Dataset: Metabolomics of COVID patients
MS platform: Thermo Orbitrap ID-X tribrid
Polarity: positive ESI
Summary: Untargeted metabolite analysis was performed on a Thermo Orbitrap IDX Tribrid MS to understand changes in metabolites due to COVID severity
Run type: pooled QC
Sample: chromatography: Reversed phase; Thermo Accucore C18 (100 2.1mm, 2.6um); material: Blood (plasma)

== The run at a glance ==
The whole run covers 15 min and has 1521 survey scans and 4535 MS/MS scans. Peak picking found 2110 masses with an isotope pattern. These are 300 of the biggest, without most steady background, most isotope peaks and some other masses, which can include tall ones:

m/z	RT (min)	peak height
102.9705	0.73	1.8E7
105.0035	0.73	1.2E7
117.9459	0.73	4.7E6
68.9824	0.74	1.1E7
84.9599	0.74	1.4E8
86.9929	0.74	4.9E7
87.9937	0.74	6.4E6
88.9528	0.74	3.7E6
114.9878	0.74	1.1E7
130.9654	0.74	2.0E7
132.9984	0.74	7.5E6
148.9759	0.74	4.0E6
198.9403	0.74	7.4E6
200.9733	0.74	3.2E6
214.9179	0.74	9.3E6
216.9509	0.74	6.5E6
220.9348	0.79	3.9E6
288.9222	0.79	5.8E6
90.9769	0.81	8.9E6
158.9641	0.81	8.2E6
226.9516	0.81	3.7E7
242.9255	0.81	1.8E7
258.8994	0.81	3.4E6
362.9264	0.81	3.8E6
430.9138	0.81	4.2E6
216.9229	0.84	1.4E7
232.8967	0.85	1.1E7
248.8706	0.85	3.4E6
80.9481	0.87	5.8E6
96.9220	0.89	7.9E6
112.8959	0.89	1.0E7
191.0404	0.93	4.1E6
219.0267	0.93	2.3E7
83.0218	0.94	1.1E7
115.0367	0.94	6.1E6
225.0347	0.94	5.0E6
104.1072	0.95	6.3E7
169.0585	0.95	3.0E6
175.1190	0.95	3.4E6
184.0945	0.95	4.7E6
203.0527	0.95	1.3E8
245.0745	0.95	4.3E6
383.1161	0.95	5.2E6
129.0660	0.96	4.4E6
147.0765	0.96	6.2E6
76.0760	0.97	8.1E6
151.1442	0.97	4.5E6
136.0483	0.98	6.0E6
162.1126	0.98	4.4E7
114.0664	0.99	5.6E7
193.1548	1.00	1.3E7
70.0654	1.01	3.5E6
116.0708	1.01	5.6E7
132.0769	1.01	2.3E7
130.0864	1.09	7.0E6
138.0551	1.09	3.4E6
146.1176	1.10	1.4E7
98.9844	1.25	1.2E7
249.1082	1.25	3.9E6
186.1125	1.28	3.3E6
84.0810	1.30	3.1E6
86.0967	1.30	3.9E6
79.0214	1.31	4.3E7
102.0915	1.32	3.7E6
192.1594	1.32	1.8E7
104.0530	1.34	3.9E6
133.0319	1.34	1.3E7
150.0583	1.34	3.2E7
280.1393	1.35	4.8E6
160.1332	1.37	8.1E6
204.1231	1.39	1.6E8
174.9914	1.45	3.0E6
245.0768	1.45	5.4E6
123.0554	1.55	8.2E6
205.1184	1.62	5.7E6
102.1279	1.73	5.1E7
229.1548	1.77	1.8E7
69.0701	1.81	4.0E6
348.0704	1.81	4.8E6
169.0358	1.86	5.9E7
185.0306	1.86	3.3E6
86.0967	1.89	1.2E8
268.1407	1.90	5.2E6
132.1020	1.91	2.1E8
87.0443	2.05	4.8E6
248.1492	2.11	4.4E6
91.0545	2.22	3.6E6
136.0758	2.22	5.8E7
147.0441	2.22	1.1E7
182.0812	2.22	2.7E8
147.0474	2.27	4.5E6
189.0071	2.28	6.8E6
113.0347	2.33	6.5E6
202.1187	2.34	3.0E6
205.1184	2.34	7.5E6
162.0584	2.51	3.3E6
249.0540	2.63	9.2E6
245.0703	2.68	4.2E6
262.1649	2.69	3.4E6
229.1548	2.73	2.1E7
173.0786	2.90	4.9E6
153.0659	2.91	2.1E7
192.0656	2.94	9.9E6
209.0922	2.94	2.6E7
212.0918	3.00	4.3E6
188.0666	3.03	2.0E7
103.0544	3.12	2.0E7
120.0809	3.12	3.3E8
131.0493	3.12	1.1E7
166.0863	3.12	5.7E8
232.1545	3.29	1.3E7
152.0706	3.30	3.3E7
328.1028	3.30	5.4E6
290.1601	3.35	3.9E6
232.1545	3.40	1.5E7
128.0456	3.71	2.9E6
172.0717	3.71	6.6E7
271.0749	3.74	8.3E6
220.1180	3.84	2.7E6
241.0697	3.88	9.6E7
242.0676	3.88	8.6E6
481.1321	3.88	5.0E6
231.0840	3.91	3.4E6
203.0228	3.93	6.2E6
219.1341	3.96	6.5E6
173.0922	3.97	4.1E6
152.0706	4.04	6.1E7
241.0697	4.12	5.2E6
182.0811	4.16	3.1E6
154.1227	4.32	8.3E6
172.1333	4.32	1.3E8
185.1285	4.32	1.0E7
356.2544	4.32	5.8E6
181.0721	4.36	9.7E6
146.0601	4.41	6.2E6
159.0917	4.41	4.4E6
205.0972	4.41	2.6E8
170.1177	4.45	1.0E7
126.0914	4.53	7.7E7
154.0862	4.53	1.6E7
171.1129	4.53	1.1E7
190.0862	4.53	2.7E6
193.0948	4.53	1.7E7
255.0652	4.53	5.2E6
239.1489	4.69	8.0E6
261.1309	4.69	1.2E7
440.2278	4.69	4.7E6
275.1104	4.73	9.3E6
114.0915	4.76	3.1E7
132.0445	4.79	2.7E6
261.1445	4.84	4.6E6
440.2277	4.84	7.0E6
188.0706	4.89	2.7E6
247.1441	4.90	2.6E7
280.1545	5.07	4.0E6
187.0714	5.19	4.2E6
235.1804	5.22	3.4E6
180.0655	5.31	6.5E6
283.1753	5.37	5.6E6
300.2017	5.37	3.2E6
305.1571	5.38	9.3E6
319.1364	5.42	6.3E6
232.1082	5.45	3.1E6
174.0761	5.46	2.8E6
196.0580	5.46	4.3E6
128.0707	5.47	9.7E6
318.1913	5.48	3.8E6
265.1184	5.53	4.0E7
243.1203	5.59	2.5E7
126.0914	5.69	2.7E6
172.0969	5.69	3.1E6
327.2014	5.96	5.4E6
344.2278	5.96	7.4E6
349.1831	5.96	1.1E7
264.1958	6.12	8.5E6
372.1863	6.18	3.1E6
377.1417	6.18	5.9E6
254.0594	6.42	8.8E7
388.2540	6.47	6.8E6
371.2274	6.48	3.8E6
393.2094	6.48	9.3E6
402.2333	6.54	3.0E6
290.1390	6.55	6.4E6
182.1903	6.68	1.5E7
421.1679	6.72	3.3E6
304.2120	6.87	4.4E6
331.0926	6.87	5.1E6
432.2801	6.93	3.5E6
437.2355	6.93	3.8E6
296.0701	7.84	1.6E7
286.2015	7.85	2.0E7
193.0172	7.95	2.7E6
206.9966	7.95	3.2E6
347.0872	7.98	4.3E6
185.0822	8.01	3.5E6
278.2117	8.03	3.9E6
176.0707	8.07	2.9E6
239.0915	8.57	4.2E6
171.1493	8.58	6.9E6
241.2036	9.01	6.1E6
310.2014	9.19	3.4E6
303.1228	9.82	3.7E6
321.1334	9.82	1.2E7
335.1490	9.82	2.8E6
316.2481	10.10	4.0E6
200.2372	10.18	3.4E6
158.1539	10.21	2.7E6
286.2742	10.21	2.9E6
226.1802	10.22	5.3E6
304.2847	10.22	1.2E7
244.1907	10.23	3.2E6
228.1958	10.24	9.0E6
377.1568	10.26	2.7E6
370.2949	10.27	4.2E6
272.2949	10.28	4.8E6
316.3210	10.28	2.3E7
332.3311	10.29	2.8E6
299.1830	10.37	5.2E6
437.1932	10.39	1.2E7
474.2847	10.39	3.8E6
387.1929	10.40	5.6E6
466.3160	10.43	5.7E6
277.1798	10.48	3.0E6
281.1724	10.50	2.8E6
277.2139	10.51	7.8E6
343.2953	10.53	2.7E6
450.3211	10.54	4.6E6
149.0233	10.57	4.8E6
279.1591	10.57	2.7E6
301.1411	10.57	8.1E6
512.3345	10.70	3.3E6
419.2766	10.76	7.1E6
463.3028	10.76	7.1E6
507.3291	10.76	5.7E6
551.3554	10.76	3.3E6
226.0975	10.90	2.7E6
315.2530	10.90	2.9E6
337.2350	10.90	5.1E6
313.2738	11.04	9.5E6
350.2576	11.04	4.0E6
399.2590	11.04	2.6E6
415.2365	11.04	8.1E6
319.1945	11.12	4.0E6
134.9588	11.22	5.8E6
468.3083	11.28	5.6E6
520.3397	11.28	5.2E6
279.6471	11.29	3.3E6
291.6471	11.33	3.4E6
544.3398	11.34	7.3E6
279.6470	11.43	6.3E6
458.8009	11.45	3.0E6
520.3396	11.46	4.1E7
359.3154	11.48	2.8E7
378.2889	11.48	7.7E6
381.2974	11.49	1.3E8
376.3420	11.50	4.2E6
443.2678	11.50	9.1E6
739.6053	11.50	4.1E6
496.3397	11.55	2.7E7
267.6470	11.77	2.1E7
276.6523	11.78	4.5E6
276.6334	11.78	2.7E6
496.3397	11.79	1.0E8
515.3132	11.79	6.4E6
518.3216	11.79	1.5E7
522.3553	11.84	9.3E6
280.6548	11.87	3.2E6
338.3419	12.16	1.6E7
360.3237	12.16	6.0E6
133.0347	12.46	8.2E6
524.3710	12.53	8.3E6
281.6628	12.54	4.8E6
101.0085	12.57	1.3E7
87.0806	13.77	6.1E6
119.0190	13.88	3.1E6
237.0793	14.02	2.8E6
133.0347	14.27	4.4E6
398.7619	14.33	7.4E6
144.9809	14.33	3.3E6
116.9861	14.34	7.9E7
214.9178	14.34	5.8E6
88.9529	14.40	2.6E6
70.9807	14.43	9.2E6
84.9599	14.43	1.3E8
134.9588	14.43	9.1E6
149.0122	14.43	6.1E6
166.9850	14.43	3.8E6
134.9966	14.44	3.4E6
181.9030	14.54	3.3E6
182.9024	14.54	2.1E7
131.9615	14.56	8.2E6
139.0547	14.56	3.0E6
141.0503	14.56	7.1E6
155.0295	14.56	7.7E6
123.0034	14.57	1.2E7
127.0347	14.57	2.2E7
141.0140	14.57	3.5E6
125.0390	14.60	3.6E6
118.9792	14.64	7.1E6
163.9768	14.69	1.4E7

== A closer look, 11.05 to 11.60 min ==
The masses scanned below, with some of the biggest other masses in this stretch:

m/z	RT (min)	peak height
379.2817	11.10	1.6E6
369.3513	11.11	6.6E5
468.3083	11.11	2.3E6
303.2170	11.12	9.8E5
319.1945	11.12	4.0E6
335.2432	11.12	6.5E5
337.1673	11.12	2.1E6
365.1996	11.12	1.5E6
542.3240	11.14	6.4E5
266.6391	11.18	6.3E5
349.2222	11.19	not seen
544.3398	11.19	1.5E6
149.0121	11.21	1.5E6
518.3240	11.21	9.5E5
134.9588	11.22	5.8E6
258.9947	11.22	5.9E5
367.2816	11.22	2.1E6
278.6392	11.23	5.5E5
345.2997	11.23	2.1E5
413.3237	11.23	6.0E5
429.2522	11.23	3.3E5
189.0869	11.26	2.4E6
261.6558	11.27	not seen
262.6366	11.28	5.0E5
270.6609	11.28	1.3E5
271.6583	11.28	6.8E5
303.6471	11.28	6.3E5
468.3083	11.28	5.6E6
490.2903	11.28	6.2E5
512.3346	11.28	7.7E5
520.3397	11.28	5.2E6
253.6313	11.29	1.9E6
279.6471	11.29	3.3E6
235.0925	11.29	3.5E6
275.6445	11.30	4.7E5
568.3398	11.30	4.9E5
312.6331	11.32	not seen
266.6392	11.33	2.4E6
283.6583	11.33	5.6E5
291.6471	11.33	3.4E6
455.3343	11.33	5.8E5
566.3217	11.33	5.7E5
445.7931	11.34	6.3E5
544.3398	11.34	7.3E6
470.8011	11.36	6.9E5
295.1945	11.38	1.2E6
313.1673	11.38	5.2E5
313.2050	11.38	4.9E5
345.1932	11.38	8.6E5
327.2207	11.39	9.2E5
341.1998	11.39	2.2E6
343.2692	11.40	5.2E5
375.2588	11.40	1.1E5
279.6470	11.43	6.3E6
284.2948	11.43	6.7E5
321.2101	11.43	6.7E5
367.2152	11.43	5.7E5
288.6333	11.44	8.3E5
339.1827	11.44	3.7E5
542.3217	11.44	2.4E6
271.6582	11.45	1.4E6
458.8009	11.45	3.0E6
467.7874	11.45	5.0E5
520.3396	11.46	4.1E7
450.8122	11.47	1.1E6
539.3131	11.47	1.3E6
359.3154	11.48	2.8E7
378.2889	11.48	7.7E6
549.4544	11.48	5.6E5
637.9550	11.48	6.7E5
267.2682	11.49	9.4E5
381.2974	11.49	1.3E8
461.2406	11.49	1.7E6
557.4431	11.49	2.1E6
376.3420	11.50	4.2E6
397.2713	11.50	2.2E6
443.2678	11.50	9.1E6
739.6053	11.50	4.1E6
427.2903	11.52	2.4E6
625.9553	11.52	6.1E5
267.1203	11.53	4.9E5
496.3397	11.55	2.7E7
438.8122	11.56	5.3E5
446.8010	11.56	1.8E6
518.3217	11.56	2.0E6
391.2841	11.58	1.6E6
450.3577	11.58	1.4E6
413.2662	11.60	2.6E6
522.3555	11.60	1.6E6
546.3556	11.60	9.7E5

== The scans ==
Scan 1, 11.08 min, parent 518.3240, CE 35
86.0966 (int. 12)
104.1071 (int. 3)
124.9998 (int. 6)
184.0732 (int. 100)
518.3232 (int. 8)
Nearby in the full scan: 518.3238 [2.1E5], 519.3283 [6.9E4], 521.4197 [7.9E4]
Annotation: C26H49NO7P+; most likely C26H48NO7P as [M+H]+. No structure assigned. Likely class: Glycerophospholipids.
Peak formulas, by exact mass: m/z 86.0966 C5H12N+; m/z 124.9998 C2H6O4P+; m/z 184.0732 C5H15NO4P+; m/z 518.3232 precursor

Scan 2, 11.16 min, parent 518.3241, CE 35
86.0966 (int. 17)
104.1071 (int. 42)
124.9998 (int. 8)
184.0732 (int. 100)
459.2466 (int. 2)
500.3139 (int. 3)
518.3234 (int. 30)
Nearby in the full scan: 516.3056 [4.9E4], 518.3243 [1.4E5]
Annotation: C26H49NO7P+; most likely C26H48NO7P as [M+H]+. No structure assigned. Likely class: Glycerophospholipids.
Peak formulas, by exact mass: m/z 86.0966 C5H12N+; m/z 104.1071 C5H14NO+; m/z 124.9998 C2H6O4P+; m/z 184.0732 C5H15NO4P+; m/z 518.3234 precursor

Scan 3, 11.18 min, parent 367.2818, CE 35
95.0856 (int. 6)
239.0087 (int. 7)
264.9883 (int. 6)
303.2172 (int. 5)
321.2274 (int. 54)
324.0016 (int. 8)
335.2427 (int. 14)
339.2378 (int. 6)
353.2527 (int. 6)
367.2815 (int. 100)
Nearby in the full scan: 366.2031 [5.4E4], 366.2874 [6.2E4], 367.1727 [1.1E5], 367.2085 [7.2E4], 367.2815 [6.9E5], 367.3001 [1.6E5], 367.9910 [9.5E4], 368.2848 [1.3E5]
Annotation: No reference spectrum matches. No formula scored well. Low-mass fragments fit 95.0856 C7H11+.

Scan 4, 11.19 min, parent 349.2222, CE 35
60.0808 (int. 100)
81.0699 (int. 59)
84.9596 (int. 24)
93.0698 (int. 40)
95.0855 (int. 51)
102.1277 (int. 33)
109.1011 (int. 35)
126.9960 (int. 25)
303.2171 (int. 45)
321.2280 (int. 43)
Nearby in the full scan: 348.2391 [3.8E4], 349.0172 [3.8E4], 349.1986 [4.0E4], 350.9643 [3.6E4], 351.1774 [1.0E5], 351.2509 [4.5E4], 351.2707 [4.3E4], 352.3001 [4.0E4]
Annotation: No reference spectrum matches. No formula scored well. Precursor loses CO to 321.2280, CH2O2 to 303.2171. Low-mass fragments fit 109.1011 C8H13+, 102.1277 C6H16N+, 95.0855 C7H11+, 93.0698 C7H9+, 81.0699 C6H9+, 60.0808 C3H10N+.

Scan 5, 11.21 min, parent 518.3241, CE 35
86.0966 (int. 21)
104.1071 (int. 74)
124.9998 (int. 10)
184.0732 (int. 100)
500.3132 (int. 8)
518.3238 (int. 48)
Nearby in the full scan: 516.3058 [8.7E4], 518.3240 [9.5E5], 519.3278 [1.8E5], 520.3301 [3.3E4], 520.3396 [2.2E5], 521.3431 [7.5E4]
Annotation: Level 3: LPC 18:3 | C26H48NO7P | [M+H]+.
Peak formulas, by exact mass: m/z 86.0966 C5H12N+; m/z 104.1071 C5H14NO+; m/z 124.9998 C2H6O4P+; m/z 184.0732 C5H15NO4P+; m/z 500.3132 C26H47NO6P+ loss of H2O; m/z 518.3238 precursor

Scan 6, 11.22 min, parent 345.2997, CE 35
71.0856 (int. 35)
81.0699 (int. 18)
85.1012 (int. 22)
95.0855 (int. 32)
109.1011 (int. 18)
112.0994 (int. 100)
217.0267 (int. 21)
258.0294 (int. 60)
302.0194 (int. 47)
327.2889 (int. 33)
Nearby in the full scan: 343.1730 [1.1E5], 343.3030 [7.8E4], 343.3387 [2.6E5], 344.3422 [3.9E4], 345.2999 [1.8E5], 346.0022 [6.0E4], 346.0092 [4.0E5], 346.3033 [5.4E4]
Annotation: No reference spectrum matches. No formula scored well. Precursor loses H2O to 327.2889. Low-mass fragments fit 109.1011 C8H13+, 95.0855 C7H11+, 85.1012 C6H13+, 81.0699 C6H9+, 71.0856 C5H11+. The spectrum may be mixed.

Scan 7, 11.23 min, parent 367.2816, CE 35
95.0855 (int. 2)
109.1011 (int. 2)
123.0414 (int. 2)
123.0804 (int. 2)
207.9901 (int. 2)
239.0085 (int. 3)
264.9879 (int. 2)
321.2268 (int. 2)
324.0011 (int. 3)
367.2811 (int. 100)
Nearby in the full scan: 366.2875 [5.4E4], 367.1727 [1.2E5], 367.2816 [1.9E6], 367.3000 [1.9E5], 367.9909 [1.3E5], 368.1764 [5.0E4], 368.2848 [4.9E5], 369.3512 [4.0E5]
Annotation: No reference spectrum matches. No formula scored well. Low-mass fragments fit 123.0804 C8H11O+, 109.1011 C8H13+, 95.0855 C7H11+.

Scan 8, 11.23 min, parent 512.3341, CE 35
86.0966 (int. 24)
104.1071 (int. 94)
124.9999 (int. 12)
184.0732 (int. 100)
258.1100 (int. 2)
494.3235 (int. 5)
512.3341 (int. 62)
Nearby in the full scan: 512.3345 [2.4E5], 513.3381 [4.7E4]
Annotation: Tentatively the lipid LPC 16:0;O (C24H50NO8P, [M+H]+).
Peak formulas, by exact mass: m/z 86.0966 C5H12N+; m/z 104.1071 C5H14NO+; m/z 124.9999 C2H6O4P+; m/z 184.0732 C5H15NO4P+; m/z 494.3235 C24H49NO7P+ loss of H2O; m/z 512.3341 precursor

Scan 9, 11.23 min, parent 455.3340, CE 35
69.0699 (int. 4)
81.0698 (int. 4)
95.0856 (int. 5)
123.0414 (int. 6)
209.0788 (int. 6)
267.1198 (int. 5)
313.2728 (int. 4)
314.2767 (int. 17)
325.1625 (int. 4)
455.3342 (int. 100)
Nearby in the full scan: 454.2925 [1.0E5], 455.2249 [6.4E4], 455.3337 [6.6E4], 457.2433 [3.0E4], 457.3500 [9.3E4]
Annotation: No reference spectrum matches. No formula scored well. Low-mass fragments fit 95.0856 C7H11+, 81.0698 C6H9+, 69.0699 C5H9+.

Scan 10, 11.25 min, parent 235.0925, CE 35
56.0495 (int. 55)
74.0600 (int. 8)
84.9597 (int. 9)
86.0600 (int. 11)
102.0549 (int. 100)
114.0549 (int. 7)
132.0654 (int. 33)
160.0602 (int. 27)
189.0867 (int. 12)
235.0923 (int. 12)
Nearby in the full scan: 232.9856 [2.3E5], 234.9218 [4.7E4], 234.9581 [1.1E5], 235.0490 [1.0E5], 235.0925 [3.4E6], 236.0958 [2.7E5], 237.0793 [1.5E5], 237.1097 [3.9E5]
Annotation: Likely Ethylenediaminetriacetic acid, O=C(O)CNCCN(CC(=O)O)CC(=O)O (C8H14N2O6, [M+H]+). Likely class: Carboxylic acids and derivatives.
Chance of each structure for C8H14N2O6 [M+H]+: Ethylenediaminetriacetic acid, O=C(O)CNCCN(CC(=O)O)CC(=O)O (70%); not listed (30%)
Peak formulas, by exact mass: m/z 56.0495 C3H6N+; m/z 74.0600 C3H8NO+; m/z 86.0600 C4H8NO+; m/z 102.0549 C4H8NO2+ (*CCNCC(=O)O); m/z 114.0549 C5H8NO2+; m/z 132.0654 C5H10NO3+; m/z 160.0602 C6H10NO4+ (*CCN(CC(=O)O)CC(=O)O); m/z 189.0867 C7H13N2O4+ loss of CH2O2; m/z 235.0923 precursor

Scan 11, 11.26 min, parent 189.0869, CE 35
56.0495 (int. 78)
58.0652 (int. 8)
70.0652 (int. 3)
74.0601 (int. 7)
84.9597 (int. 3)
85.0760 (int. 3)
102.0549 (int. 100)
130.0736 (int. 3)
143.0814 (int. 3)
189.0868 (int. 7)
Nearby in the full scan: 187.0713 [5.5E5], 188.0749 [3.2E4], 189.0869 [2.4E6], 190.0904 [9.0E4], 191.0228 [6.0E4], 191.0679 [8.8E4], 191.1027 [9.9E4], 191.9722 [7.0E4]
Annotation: [M+H]+ of C7H12N2O4; best candidate, uncertain: 2-[3-(carboxymethyl)imidazolidin-1-yl]acetic acid, O=C(O)CN1CCN(CC(=O)O)C1. Likely class: Carboxylic acids and derivatives.
Chance of each structure for C7H12N2O4 [M+H]+: 2-[3-(carboxymethyl)imidazolidin-1-yl]acetic acid, O=C(O)CN1CCN(CC(=O)O)C1 (62%); not listed (38%)
Peak formulas, by exact mass: m/z 56.0495 C3H6N+; m/z 58.0652 C3H8N+; m/z 74.0601 C3H8NO+; m/z 102.0549 C4H8NO2+ loss of C3H5NO2; m/z 189.0868 precursor

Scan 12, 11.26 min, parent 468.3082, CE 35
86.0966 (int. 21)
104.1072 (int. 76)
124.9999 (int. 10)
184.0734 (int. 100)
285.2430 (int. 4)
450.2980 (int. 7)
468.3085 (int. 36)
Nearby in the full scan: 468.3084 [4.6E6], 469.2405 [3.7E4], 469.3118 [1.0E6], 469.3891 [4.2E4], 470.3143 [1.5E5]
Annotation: lysophosphatidylcholine; LPC 14:0; C22H46NO7P; [M+H]+.
Peak formulas, by exact mass: m/z 86.0966 C5H12N+; m/z 104.1072 C5H14NO+; m/z 124.9999 C2H6O4P+; m/z 184.0734 C5H15NO4P+; m/z 285.2430 C17H33O3+; m/z 450.2980 C22H45NO6P+ loss of H2O; m/z 468.3085 precursor

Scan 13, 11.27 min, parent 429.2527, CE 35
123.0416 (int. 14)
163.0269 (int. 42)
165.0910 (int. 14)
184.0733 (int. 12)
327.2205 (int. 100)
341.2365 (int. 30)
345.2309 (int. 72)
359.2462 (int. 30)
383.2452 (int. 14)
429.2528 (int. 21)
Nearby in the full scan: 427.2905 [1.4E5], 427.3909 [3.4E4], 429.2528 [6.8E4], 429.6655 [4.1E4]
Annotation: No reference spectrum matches. No formula scored well.

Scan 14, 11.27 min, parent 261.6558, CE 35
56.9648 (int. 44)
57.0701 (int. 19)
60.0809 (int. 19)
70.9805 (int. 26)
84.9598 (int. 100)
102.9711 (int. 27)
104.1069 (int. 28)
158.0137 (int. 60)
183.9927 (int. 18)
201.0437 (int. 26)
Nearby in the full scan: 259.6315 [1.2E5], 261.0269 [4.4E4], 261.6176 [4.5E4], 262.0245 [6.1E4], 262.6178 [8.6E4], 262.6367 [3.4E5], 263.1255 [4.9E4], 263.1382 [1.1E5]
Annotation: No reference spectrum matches. No formula scored well. Low-mass fragments fit 60.0809 C3H10N+, 57.0701 C4H9+.

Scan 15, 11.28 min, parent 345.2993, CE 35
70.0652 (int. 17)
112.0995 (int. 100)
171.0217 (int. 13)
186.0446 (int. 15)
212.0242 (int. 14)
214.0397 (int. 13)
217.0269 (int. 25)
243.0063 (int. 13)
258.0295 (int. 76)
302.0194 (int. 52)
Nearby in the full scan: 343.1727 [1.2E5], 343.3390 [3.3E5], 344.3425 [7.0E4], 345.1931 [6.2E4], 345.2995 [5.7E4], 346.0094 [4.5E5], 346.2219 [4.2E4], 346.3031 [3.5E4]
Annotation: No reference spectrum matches. No formula scored well. Low-mass fragments fit 70.0652 C4H8N+. The spectrum may be mixed.

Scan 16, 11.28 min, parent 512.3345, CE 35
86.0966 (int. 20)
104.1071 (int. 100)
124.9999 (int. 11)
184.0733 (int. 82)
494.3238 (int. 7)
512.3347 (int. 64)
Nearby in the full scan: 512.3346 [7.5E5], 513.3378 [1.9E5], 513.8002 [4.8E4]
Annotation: Tentatively the lipid LPC 16:0;O (C24H50NO8P, [M+H]+).
Peak formulas, by exact mass: m/z 86.0966 C5H12N+; m/z 104.1071 C5H14NO+; m/z 124.9999 C2H6O4P+; m/z 184.0733 C5H15NO4P+; m/z 494.3238 C24H49NO7P+ loss of H2O; m/z 512.3347 precursor

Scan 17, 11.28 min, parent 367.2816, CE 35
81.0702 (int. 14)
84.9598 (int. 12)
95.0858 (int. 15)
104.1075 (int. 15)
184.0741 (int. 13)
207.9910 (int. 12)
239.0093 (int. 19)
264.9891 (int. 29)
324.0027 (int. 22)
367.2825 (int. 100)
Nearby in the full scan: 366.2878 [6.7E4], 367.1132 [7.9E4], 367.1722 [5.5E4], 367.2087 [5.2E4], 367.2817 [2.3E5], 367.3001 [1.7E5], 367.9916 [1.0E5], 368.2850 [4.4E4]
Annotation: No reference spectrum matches. No formula scored well. Low-mass fragments fit 104.1075 C5H14NO+, 95.0858 C7H11+, 81.0702 C6H9+. The spectrum may be mixed.

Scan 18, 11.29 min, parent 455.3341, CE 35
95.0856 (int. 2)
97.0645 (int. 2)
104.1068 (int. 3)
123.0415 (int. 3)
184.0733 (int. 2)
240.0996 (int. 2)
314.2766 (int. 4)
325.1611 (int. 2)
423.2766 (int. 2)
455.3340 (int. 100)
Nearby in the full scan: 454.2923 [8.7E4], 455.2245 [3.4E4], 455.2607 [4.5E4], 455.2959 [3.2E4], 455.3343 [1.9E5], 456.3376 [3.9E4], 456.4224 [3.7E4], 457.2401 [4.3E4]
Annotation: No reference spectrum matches. No formula scored well. Low-mass fragments fit 104.1068 C5H14NO+, 97.0645 C6H9O+, 95.0856 C7H11+.

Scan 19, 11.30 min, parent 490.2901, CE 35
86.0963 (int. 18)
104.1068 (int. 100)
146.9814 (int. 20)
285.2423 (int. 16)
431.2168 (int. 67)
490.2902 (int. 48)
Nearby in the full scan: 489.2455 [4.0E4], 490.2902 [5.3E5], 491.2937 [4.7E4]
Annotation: Appears at about the same time as scan 12, and together they fit one molecule, C22H46NO7P, as [M+H]+ there and [M+Na]+ here. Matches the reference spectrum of LPC 14:0: C22H46NO7P, ion [M+Na]+. Branching and the place of the chain on the backbone are not determined. Belongs to lysophosphatidylcholine.
Peak formulas, by exact mass: m/z 86.0963 C5H12N+; m/z 104.1068 C5H14NO+; m/z 146.9814 C2H5NaO4P+; m/z 285.2423 C17H33O3+; m/z 431.2168 C19H37NaO7P+ loss of C3H9N; m/z 490.2902 precursor

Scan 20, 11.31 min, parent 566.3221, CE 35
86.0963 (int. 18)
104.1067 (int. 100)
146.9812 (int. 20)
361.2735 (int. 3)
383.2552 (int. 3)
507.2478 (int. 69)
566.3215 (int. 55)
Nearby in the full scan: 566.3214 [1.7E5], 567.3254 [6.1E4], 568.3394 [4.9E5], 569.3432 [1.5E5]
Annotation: Tentatively the lipid LPC 20:4 (C28H50NO7P, [M+Na]+).
Peak formulas, by exact mass: m/z 86.0963 C5H12N+; m/z 104.1067 C5H14NO+; m/z 146.9812 C2H5NaO4P+; m/z 507.2478 C25H41NaO7P+ loss of C3H9N; m/z 566.3215 precursor

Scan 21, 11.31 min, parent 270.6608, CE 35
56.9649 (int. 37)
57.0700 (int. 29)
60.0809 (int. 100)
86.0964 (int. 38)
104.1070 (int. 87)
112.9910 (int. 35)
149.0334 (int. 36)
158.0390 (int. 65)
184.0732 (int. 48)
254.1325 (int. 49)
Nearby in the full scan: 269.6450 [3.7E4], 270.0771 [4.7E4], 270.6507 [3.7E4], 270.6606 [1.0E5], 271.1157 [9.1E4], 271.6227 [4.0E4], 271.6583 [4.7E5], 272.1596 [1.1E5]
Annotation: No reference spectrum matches. No formula scored well. Low-mass fragments fit 60.0809 C3H10N+, 57.0700 C4H9+. The spectrum may be mixed.

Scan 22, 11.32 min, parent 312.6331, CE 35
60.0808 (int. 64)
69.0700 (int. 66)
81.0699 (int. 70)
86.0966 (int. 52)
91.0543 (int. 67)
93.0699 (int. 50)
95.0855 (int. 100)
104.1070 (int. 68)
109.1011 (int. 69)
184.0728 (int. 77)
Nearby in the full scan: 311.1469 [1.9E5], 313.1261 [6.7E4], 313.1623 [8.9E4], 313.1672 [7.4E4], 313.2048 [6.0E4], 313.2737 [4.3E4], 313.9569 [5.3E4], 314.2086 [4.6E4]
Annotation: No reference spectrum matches. No formula scored well. Low-mass fragments fit 109.1011 C8H13+, 104.1070 C5H14NO+, 95.0855 C7H11+, 93.0699 C7H9+, 91.0543 C7H7+, 86.0966 C5H12N+, 81.0699 C6H9+, 69.0700 C5H9+, 60.0808 C3H10N+.

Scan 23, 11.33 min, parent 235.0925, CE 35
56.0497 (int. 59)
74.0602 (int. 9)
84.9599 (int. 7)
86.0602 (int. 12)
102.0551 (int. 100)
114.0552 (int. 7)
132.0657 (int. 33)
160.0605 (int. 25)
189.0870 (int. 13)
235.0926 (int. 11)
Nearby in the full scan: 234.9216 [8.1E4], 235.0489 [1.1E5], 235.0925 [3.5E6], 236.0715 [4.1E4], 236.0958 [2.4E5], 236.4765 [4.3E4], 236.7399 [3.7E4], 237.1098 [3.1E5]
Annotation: Likely Ethylenediaminetriacetic acid, O=C(O)CNCCN(CC(=O)O)CC(=O)O (C8H14N2O6, [M+H]+). Likely class: Carboxylic acids and derivatives.
Chance of each structure for C8H14N2O6 [M+H]+: Ethylenediaminetriacetic acid, O=C(O)CNCCN(CC(=O)O)CC(=O)O (70%); not listed (30%)
Peak formulas, by exact mass: m/z 56.0497 C3H6N+; m/z 74.0602 C3H8NO+; m/z 86.0602 C4H8NO+; m/z 102.0551 C4H8NO2+ (*CCNCC(=O)O); m/z 114.0552 C5H8NO2+; m/z 132.0657 C5H10NO3+; m/z 160.0605 C6H10NO4+ (*CCN(CC(=O)O)CC(=O)O); m/z 189.0870 C7H13N2O4+ loss of CH2O2; m/z 235.0926 precursor

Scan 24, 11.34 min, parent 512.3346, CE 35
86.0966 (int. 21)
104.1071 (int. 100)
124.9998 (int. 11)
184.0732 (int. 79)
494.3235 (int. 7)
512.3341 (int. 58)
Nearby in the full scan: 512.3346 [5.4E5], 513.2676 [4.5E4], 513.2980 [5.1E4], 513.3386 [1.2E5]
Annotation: Tentatively the lipid LPC 16:0;O (C24H50NO8P, [M+H]+).
Peak formulas, by exact mass: m/z 86.0966 C5H12N+; m/z 104.1071 C5H14NO+; m/z 124.9998 C2H6O4P+; m/z 184.0732 C5H15NO4P+; m/z 494.3235 C24H49NO7P+ loss of H2O; m/z 512.3341 precursor

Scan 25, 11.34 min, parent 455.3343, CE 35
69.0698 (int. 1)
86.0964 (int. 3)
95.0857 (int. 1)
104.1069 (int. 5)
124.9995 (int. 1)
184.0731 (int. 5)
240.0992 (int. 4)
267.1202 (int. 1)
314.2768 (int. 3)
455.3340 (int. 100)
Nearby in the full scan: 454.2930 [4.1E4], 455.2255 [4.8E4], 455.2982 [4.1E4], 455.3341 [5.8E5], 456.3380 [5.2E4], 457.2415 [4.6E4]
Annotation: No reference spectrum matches. No formula scored well. Low-mass fragments fit 104.1069 C5H14NO+, 95.0857 C7H11+, 86.0964 C5H12N+, 69.0698 C5H9+.

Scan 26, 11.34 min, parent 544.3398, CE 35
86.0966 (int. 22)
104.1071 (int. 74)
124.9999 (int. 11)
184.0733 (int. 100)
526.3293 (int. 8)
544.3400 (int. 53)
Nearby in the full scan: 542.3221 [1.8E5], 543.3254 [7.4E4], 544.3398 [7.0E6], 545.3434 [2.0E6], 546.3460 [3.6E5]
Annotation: Elutes with scan 20, and together they fit one molecule, C28H50NO7P, as [M+Na]+ there and [M+H]+ here. [M+H]+ of LPC 20:4, C28H50NO7P (rule-based lipid annotation).
Peak formulas, by exact mass: m/z 86.0966 C5H12N+; m/z 104.1071 C5H14NO+; m/z 124.9999 C2H6O4P+; m/z 184.0733 C5H15NO4P+; m/z 526.3293 C28H49NO6P+ loss of H2O; m/z 544.3400 precursor

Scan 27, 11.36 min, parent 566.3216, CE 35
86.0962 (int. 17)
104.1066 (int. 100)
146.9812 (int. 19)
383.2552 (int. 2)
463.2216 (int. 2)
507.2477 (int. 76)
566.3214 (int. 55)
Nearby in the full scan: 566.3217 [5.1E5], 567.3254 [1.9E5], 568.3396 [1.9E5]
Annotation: Elutes with scan 26, and together they fit one molecule, C28H50NO7P, as [M+H]+ there and [M+Na]+ here. Tentatively the lipid LPC 20:4 (C28H50NO7P, [M+Na]+).
Peak formulas, by exact mass: m/z 86.0962 C5H12N+; m/z 104.1066 C5H14NO+; m/z 146.9812 C2H5NaO4P+; m/z 507.2477 C25H41NaO7P+ loss of C3H9N; m/z 566.3214 precursor

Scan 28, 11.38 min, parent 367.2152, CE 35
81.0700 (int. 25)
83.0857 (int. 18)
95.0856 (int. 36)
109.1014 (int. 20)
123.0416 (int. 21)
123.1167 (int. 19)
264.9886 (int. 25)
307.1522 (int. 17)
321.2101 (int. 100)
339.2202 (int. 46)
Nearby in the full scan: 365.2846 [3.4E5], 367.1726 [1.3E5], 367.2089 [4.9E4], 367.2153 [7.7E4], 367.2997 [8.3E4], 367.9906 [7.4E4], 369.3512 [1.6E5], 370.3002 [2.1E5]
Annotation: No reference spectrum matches. No formula scored well. Precursor loses CO to 339.2202, CH2O2 to 321.2101. Low-mass fragments fit 123.1167 C9H15+, 109.1014 C8H13+, 95.0856 C7H11+, 83.0857 C6H11+, 81.0700 C6H9+. The spectrum may be mixed.

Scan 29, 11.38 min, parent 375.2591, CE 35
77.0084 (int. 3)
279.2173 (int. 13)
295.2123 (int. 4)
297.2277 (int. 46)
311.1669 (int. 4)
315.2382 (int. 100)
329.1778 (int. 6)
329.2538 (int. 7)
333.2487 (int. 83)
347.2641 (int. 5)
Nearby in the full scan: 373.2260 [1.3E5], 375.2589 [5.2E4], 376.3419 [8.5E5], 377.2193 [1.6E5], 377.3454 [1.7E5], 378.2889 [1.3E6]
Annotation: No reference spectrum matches. No formula scored well. Precursor loses C2H2O to 333.2487, C2H4O2 to 315.2382.

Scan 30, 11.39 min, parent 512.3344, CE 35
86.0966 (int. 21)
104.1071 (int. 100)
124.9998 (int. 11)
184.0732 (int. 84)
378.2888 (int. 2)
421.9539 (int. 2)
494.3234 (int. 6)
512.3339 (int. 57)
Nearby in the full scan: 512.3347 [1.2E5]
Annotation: Tentatively the lipid LPC 16:0;O (C24H50NO8P, [M+H]+).
Peak formulas, by exact mass: m/z 86.0966 C5H12N+; m/z 104.1071 C5H14NO+; m/z 124.9998 C2H6O4P+; m/z 184.0732 C5H15NO4P+; m/z 494.3234 C24H49NO7P+ loss of H2O; m/z 512.3339 precursor

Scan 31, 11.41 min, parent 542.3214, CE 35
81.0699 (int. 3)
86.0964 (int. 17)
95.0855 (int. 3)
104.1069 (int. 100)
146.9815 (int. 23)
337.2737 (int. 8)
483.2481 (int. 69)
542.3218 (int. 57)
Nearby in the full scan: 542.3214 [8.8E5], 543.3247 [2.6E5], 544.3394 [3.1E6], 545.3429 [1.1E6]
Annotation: C26H50NNaO7P+; most likely C26H50NO7P as [M+Na]+. No structure assigned. Likely class: Glycerophospholipids.
Peak formulas, by exact mass: m/z 86.0964 C5H12N+; m/z 104.1069 C5H14NO+; m/z 146.9815 C2H5NaO4P+; m/z 337.2737 C21H37O3+; m/z 483.2481 C23H41NaO7P+ loss of C3H9N; m/z 542.3218 precursor

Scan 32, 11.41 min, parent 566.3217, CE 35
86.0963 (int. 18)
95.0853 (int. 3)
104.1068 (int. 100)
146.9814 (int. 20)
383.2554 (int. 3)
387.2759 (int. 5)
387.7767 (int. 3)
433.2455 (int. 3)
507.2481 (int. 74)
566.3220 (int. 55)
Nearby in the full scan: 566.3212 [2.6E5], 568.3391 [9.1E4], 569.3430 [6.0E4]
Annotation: Appears at about the same time as scan 26, and the two masses fit one molecule, C28H50NO7P, as [M+H]+ there and [M+Na]+ here. Tentatively the lipid LPC 20:4 (C28H50NO7P, [M+Na]+).
Peak formulas, by exact mass: m/z 86.0963 C5H12N+; m/z 104.1068 C5H14NO+; m/z 146.9814 C2H5NaO4P+; m/z 507.2481 C25H41NaO7P+ loss of C3H9N; m/z 566.3220 precursor

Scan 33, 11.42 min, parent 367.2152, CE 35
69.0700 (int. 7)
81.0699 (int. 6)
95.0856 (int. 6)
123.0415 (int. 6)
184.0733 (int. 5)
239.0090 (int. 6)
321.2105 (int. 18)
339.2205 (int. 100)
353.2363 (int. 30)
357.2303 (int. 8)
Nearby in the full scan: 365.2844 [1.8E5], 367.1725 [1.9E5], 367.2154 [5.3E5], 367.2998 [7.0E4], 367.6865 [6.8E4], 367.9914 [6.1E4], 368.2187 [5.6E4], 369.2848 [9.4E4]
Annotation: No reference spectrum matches. No formula scored well. Precursor loses CO to 339.2205, CH2O2 to 321.2105. Low-mass fragments fit 95.0856 C7H11+, 81.0699 C6H9+, 69.0700 C5H9+.

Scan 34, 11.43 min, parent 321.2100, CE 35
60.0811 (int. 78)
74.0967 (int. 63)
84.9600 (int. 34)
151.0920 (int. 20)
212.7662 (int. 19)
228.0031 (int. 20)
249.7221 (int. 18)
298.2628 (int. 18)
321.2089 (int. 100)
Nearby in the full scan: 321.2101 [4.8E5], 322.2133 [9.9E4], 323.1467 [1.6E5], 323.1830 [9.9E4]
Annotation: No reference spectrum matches. No formula scored well. Low-mass fragments fit 74.0967 C4H12N+, 60.0811 C3H10N+.

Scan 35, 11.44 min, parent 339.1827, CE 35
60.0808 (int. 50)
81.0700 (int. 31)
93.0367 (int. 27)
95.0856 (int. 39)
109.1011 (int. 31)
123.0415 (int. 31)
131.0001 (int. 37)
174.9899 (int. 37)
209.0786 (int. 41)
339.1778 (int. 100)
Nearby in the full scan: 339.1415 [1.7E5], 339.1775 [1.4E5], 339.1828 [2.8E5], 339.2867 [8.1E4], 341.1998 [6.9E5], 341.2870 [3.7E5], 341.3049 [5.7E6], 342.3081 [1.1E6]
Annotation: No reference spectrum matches. No formula scored well. Low-mass fragments fit 109.1011 C8H13+, 95.0856 C7H11+, 81.0700 C6H9+, 60.0808 C3H10N+. The spectrum may be mixed.

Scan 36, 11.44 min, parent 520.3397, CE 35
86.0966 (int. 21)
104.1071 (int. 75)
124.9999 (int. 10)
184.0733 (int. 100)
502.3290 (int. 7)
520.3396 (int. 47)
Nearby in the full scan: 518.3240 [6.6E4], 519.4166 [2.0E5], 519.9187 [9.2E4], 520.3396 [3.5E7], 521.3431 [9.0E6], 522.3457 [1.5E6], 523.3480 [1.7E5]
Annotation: Appears at about the same time as scan 31, and the two masses fit one molecule, C26H50NO7P, as [M+Na]+ there and [M+H]+ here. LPC 18:2, C26H50NO7P, [M+H]+; lysophosphatidylcholine by its class-specific fragments.
Peak formulas, by exact mass: m/z 86.0966 C5H12N+; m/z 104.1071 C5H14NO+; m/z 124.9999 C2H6O4P+; m/z 184.0733 C5H15NO4P+; m/z 502.3290 C26H49NO6P+ loss of H2O; m/z 520.3396 precursor

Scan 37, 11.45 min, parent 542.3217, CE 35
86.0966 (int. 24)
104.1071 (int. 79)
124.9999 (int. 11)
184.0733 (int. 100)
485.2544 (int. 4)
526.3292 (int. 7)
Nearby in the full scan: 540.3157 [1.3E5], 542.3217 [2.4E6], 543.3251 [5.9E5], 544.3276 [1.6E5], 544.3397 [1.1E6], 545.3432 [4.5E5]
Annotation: Elutes with scan 36, and together they fit one molecule, C26H50NO7P, as [M+H]+ there and [M+Na]+ here. The ion is then C26H50NNaO7P+.
Peak formulas, by exact mass: m/z 86.0966 C5H12N+; m/z 104.1071 C5H14NO+

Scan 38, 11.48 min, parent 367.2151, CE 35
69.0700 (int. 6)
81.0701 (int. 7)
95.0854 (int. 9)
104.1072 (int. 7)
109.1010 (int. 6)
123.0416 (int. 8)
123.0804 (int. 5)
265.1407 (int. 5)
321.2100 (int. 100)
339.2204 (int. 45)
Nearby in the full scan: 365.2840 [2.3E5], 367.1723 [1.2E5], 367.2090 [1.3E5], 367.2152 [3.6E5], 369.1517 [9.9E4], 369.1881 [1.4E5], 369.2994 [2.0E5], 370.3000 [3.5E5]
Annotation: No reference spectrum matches. Tentative formulas, best first: C17H35O6S+, score 0.47; C20H32ClN2O2+, score 0.32. Precursor loses CO to 339.2204, CH2O2 to 321.2100. Low-mass fragments fit 123.0804 C8H11O+, 109.1010 C8H13+, 104.1072 C5H14NO+, 95.0854 C7H11+, 81.0701 C6H9+, 69.0700 C5H9+.

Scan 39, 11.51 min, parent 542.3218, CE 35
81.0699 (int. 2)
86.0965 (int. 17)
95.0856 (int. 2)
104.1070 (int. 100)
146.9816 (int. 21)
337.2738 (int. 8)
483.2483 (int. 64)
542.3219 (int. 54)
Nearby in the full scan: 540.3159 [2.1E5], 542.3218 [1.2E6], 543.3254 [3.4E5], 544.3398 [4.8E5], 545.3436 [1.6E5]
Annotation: Elutes with scan 36, and together they fit one molecule, C26H50NO7P, as [M+H]+ there and [M+Na]+ here. The ion is then C26H50NNaO7P+.
Peak formulas, by exact mass: m/z 86.0965 C5H12N+; m/z 104.1070 C5H14NO+; m/z 146.9816 C2H5NaO4P+; m/z 337.2738 C21H37O3+; m/z 483.2483 C23H41NaO7P+ loss of C3H9N; m/z 542.3219 precursor

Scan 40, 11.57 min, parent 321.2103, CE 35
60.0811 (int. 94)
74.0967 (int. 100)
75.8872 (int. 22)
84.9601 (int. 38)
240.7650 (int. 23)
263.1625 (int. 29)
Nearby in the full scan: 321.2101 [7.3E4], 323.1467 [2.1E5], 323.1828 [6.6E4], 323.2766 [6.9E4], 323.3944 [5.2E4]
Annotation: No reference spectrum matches. No formula scored well. Low-mass fragments fit 74.0967 C4H12N+, 60.0811 C3H10N+.

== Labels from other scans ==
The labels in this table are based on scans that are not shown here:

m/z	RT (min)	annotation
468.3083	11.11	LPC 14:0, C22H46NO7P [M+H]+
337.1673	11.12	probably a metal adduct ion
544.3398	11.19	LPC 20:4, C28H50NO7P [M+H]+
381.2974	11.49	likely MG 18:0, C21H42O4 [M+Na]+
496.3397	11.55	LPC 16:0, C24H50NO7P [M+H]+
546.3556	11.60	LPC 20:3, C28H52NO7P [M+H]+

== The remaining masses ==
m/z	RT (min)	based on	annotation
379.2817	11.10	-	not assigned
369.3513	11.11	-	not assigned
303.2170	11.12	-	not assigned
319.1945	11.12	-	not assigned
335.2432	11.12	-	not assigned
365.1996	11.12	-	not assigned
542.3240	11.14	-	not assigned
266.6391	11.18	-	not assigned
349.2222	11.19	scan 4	not assigned
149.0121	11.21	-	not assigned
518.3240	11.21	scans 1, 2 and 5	LPC 18:3, C26H48NO7P [M+H]+
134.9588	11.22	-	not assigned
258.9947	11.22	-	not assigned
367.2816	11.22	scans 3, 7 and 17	not assigned
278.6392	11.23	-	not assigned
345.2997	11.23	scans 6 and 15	not assigned
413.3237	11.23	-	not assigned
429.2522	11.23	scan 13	not assigned
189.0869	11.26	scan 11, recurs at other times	tentatively 2-[3-(carboxymethyl)imidazolidin-1-yl]acetic acid, C7H12N2O4 [M+H]+ (perhaps background, or a peak's tail)
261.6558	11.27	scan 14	not assigned
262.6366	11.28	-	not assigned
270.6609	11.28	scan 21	not assigned
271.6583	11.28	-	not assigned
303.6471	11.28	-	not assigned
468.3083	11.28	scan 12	LPC 14:0, C22H46NO7P [M+H]+
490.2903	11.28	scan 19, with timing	probably [M+Na]+ of the molecule that gives 468.3083 (LPC 14:0)
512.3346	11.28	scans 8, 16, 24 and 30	tentatively LPC 16:0;O, C24H50NO8P [M+H]+
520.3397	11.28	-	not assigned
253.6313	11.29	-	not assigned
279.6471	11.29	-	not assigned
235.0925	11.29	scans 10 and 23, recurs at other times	likely Ethylenediaminetriacetic acid, C8H14N2O6 [M+H]+ (perhaps background, or a peak's tail)
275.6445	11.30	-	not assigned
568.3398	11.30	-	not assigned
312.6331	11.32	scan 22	not assigned
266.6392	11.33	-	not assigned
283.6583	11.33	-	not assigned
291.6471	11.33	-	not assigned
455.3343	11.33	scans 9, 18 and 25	not assigned
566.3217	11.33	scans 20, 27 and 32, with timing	probably [M+Na]+ of the molecule that gives 544.3398 (LPC 20:4)
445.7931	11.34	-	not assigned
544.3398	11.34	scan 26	LPC 20:4, C28H50NO7P [M+H]+
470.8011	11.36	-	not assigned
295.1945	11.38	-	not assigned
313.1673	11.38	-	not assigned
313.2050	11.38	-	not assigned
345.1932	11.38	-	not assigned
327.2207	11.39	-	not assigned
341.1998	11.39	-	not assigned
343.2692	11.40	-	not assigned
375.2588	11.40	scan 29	not assigned
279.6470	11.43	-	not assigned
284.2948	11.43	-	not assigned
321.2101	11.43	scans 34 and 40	not assigned
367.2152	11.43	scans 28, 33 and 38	not assigned
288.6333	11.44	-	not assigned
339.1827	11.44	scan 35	not assigned
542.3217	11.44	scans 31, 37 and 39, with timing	probably [M+Na]+ of the molecule that gives 520.3396 (LPC 18:2)
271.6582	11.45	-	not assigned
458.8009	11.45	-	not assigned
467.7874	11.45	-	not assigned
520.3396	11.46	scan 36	LPC 18:2, C26H50NO7P [M+H]+
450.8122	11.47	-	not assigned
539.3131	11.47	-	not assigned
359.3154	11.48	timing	probably [M+H]+ of the molecule that gives 381.2974 (likely MG 18:0)
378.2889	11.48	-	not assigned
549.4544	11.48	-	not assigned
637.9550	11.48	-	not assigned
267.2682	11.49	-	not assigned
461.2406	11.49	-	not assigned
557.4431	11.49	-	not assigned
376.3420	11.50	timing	probably [M+NH4]+ of the molecule that gives 381.2974 (likely MG 18:0)
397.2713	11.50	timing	probably [M+K]+ of the molecule that gives 381.2974 (likely MG 18:0)
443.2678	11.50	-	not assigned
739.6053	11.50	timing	probably [2M+Na]+ of the molecule that gives 381.2974 (likely MG 18:0)
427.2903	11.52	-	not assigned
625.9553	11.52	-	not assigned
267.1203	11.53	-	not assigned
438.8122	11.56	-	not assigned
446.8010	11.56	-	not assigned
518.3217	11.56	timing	probably [M+Na]+ of the molecule that gives 496.3397 (LPC 16:0)
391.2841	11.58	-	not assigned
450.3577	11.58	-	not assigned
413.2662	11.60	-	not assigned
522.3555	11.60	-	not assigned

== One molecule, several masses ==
- At 11.28 min, 2 masses probably come from one molecule, LPC 14:0 (C22H46NO7P): 468.3083 [M+H]+ and 490.2903 [M+Na]+.
- At 11.34 min, 2 masses probably come from one molecule, LPC 20:4 (C28H50NO7P): 544.3398 [M+H]+ and 566.3217 [M+Na]+.
- At 11.46 min, 2 masses probably come from one molecule, LPC 18:2 (C26H50NO7P): 520.3396 [M+H]+ and 542.3217 [M+Na]+.
- At 11.49 min, 5 masses probably come from one molecule, likely MG 18:0 (C21H42O4): 381.2974 [M+Na]+, 359.3154 [M+H]+, 376.3420 [M+NH4]+, 397.2713 [M+K]+ and 739.6053 [2M+Na]+.
- At 11.55 min, 2 masses probably come from one molecule, LPC 16:0 (C24H50NO7P): 496.3397 [M+H]+ and 518.3217 [M+Na]+.